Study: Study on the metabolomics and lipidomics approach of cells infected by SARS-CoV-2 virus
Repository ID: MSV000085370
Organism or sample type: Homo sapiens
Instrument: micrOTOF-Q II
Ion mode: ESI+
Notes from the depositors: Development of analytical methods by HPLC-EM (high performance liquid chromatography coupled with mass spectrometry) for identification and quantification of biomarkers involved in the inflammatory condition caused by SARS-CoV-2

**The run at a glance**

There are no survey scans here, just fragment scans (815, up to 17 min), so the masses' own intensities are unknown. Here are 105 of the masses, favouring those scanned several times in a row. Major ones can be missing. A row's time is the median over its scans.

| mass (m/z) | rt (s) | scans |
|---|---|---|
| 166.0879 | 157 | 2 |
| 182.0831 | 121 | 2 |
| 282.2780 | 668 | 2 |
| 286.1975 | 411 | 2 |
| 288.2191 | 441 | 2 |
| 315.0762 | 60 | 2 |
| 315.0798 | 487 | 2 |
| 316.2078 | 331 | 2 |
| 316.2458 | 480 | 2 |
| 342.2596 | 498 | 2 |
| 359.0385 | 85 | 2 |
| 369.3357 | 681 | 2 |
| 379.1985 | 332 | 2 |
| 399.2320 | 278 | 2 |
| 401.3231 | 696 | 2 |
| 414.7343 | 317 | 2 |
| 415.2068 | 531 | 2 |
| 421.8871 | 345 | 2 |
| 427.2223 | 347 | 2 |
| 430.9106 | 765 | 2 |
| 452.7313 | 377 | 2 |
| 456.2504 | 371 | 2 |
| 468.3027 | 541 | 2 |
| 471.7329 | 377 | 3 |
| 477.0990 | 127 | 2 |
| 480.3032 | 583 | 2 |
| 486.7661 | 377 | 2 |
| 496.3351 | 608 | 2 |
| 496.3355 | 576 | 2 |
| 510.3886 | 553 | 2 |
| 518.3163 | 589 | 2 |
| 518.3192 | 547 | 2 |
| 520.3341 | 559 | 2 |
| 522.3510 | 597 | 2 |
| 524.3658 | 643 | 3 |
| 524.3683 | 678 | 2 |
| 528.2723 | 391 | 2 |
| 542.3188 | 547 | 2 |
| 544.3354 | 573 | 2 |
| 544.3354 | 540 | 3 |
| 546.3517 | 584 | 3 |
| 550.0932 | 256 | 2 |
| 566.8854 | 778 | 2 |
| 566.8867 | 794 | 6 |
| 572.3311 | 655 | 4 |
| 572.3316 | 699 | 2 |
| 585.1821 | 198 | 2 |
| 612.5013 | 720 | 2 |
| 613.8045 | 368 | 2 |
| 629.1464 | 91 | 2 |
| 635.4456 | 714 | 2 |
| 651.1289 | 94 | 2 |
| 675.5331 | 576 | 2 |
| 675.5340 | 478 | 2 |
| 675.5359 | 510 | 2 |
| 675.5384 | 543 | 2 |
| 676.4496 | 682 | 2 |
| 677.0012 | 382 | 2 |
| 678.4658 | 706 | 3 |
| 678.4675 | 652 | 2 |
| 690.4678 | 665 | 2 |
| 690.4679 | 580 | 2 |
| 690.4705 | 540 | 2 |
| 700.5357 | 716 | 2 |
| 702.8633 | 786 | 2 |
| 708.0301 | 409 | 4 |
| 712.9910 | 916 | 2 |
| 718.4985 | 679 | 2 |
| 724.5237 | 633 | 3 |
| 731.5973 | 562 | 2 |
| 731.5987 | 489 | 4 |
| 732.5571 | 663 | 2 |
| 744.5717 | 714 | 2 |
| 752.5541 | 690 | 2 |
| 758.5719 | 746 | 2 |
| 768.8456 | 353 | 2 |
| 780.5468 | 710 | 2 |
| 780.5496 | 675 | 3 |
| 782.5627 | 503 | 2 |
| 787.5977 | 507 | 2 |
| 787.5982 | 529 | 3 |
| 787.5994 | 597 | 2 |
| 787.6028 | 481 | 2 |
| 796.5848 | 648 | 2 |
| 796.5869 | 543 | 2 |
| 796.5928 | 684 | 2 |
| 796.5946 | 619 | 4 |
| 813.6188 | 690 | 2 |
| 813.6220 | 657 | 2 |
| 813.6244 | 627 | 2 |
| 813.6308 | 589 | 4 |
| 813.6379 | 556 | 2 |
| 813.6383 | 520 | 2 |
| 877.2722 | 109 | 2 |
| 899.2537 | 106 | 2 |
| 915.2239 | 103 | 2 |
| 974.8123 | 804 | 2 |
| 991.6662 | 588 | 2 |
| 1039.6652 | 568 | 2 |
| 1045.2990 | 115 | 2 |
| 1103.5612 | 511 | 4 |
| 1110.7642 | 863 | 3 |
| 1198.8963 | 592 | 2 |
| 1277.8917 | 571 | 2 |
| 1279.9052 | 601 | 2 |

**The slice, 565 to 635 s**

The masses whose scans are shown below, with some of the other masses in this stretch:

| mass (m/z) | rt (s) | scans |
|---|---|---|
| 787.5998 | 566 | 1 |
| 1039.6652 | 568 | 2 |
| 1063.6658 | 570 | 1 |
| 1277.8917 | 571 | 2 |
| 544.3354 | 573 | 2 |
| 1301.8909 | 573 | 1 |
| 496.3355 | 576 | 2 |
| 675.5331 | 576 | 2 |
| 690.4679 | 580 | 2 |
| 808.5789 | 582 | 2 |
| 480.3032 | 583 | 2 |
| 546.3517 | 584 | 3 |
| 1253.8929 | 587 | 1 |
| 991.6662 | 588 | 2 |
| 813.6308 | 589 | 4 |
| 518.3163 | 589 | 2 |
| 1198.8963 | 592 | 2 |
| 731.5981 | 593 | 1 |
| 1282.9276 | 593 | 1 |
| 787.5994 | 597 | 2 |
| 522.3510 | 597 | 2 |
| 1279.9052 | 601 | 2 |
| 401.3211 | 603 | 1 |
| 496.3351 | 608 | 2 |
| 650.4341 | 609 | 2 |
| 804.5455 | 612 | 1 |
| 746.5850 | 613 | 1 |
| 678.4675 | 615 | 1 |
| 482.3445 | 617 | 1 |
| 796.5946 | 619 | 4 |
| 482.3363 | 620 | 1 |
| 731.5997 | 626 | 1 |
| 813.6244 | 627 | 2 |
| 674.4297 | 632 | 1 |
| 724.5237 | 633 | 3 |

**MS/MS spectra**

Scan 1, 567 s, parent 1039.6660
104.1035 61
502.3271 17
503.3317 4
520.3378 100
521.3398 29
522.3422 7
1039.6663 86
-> Best ion formula, uncertain: C52H101N2O14P2+. This ion alone may not settle the call. Much of the strong signal is not assigned to this ion.

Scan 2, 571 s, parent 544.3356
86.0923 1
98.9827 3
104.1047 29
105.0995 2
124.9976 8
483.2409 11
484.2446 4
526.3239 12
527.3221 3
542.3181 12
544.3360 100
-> Best ion formula, uncertain: C28H51NO7P+.

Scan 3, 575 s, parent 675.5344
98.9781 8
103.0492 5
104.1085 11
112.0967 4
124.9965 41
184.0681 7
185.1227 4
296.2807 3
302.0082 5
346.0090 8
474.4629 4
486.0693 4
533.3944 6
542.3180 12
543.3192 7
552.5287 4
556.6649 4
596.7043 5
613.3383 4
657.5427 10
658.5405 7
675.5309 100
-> Small ions: 103.0492 C3H7N2O2+. Formula: undetermined. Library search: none.

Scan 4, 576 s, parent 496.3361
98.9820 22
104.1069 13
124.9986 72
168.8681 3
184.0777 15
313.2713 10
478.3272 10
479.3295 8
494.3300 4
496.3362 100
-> The ion is C24H51NO7P+. Confidence 0.98.
Peak assignments:
  m/z 104.1069 C5H14NO+
  m/z 124.9986 C2H6O4P+
  m/z 313.2713 C19H37O3+
  m/z 478.3272 C24H49NO6P+ (loss of H2O)
  m/z 496.3362 C24H51NO7P+ precursor

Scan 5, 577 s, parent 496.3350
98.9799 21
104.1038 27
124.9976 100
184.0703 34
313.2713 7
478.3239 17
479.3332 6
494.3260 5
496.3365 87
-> The ion is C24H51NO7P+. Much of the strong signal is not assigned to this ion.

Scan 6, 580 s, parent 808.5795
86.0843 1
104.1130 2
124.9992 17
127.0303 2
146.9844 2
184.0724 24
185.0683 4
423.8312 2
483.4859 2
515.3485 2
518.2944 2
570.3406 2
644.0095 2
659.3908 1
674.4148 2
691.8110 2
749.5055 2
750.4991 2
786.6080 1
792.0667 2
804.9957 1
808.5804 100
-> Probably PC 38:5, C46H82NO8P, as [M+H]+. Confidence 0.75.
Peak assignments:
  m/z 124.9992 C2H6O4P+
  m/z 184.0724 C5H15NO4P+
  m/z 185.0683 C8H11NO4+•
  m/z 515.3485 C28H52O6P+
  m/z 749.5055 C43H74O8P+ (loss of C3H9N)
  m/z 750.4991 C42H73NO8P+ (loss of C4H10)
  m/z 808.5804 C46H83NO8P+ precursor

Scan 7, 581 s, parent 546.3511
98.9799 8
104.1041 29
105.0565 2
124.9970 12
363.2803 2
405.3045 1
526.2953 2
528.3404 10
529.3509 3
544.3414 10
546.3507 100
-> The ion is C28H53NO7P+.

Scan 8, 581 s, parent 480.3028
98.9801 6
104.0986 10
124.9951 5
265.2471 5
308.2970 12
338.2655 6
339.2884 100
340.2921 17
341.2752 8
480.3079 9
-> LPE 18:1, C23H46NO7P, [M+H]+; lysophosphatidylethanolamine by its class-specific fragments. Double-bond position and branching are not determined.
Peak assignments:
  m/z 338.2655 C20H36NO3+
  m/z 339.2884 C21H39O3+
  m/z 480.3079 C23H47NO7P+ precursor

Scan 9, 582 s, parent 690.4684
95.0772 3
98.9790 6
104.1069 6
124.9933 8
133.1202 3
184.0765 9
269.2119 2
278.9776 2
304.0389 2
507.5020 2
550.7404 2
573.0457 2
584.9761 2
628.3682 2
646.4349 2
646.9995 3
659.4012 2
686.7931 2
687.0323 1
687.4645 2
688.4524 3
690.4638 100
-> Best ion formula, uncertain: C36H69NO9P+. A better scan would help confirm this.

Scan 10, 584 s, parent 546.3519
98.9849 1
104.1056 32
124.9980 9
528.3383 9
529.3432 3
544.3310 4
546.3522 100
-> Probably LPC 20:3, C28H52NO7P, as [M+H]+. Confidence 0.78.
Peak assignments:
  m/z 104.1056 C5H14NO+
  m/z 124.9980 C2H6O4P+
  m/z 528.3383 C28H51NO6P+ (loss of H2O)
  m/z 546.3522 C28H53NO7P+ precursor

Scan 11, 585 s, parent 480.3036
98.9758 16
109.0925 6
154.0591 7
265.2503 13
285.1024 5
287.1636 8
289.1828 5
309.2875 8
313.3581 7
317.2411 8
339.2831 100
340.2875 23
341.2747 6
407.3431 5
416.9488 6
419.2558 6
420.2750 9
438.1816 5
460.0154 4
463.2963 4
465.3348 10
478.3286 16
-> The ion is C23H47NO7P+.

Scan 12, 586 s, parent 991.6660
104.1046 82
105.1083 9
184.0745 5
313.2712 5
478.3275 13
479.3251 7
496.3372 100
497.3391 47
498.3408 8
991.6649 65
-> Best ion formula, uncertain: C48H101N2O14P2+. Confidence 0.82. Class: Glycerophospholipids.
Peak assignments:
  m/z 313.2712 C19H37O3+
  m/z 991.6649 C48H101N2O14P2+ precursor

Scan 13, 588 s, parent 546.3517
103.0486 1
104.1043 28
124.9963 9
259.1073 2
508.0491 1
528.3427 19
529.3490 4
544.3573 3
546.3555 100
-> Best ion formula, uncertain: C28H53NO7P+.

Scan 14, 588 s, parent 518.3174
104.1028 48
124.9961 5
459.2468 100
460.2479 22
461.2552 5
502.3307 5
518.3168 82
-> Tentatively the lipid LPC 16:0 (C24H50NO7P, [M+Na]+). Confidence 0.55.
Peak assignments:
  m/z 459.2468 C21H41NaO7P+ (loss of C3H9N)
  m/z 518.3168 C24H50NNaO7P+ precursor

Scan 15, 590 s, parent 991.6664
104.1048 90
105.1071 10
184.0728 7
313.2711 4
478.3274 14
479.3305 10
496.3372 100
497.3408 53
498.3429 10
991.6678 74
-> Appears at about the same time as scan 14, and together they fit one molecule, C24H50NO7P, as [M+Na]+ there and [2M+H]+ here. So this ion is probably C48H101N2O14P2+.
Peak assignments:
  m/z 184.0728 C5H15NO4P+
  m/z 313.2711 C19H37O3+
  m/z 991.6678 C48H101N2O14P2+ precursor

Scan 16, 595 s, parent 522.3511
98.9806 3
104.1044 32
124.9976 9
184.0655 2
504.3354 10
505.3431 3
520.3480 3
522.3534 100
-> Best ion formula, uncertain: C26H53NO7P+. This ion alone may not settle the call.

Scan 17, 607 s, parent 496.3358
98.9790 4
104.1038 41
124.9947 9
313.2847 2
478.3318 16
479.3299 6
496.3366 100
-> The ion is C24H51NO7P+.

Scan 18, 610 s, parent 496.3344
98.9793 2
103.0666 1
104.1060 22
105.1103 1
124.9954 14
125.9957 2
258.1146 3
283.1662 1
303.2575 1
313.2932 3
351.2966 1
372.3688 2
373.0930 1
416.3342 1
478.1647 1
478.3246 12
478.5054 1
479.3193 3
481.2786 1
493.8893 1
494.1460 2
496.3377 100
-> The ion is C24H51NO7P+. Confidence 0.98.
Peak assignments:
  m/z 104.1060 C5H14NO+
  m/z 283.1662 C12H28O5P+
  m/z 478.3246 C24H49NO6P+ (loss of H2O)
  m/z 496.3377 C24H51NO7P+ precursor

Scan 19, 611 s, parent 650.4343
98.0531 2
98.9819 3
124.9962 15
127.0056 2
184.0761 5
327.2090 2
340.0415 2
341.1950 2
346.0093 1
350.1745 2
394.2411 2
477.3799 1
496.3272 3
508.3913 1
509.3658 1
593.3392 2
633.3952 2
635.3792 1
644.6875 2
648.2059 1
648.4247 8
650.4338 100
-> Best ion formula, uncertain: C33H65NO9P+. A better scan would help confirm this.

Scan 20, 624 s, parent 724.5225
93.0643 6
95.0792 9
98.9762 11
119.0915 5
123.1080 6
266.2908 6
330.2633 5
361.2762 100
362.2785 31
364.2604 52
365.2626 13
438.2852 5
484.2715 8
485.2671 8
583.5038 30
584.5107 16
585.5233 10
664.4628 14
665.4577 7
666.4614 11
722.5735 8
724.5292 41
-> Likely formula C41H74NO7P ([M+H]+, ion C41H75NO7P+). Confidence 0.89. Class: Glycerophospholipids.
Peak assignments:
  m/z 330.2633 C18H36NO4+
  m/z 361.2762 C26H35N+•
  m/z 583.5038 C39H67O3+
  m/z 584.5107 C35H71NO3P+
  m/z 585.5233 C39H69O3+
  m/z 664.4628 C38H67NO6P+ (loss of C3H8O)
  m/z 666.4614 C38H67O7P+•
  m/z 724.5292 C41H75NO7P+ precursor

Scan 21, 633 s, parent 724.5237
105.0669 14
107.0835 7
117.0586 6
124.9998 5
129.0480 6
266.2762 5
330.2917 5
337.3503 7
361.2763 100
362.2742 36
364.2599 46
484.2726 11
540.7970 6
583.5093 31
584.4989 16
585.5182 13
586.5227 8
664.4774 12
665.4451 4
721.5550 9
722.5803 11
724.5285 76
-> Likely formula C41H74NO7P ([M+H]+, ion C41H75NO7P+). Confidence 0.94.
Peak assignments:
  m/z 124.9998 C2H6O4P+
  m/z 361.2763 C26H35N+•
  m/z 584.4989 C38H66NO3+
  m/z 585.5182 C39H69O3+
  m/z 664.4774 C39H69O6P+•
  m/z 724.5285 C41H75NO7P+ precursor

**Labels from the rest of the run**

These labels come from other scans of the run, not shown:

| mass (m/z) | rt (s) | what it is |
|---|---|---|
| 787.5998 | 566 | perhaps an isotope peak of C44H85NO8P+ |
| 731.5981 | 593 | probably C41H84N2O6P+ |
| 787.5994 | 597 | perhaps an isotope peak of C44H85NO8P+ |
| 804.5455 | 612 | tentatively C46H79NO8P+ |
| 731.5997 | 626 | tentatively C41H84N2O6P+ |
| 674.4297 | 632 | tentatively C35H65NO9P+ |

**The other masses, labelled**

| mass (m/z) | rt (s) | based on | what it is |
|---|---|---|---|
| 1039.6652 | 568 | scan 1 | tentatively C52H101N2O14P2+ (the spectrum may be mixed) |
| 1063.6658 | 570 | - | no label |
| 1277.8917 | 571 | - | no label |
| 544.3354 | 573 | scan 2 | tentatively C28H51NO7P+ |
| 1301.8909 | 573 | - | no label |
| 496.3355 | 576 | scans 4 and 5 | C24H51NO7P+ |
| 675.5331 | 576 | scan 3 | no label |
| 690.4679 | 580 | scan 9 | tentatively C36H69NO9P+ |
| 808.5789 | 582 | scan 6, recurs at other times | likely PC 38:5, C46H82NO8P [M+H]+ (perhaps background, or a peak's tail) |
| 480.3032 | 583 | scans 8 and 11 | LPE 18:1, C23H46NO7P [M+H]+ |
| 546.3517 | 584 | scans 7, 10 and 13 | likely LPC 20:3, C28H52NO7P [M+H]+ |
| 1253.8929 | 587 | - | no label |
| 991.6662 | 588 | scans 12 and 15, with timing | probably [2M+H]+ of the molecule that gives 518.3163 (tentatively LPC 16:0) |
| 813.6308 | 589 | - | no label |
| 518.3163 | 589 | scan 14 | tentatively LPC 16:0, C24H50NO7P [M+Na]+ |
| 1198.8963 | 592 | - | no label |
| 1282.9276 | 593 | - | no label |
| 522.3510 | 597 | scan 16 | tentatively C26H53NO7P+ |
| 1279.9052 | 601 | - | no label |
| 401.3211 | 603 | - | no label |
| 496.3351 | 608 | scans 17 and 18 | probably C24H51NO7P+ |
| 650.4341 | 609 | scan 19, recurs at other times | tentatively C33H65NO9P+ (perhaps background, or a peak's tail) |
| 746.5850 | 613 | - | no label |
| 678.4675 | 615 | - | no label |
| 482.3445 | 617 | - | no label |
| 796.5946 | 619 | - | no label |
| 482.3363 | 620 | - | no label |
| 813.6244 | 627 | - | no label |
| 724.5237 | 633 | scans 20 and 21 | probably C41H74NO7P [M+H]+ |

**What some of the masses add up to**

- At 589 s, 2 masses probably come from one molecule, tentatively LPC 16:0 (C24H50NO7P): 518.3163 [M+Na]+ and 991.6662 [2M+H]+.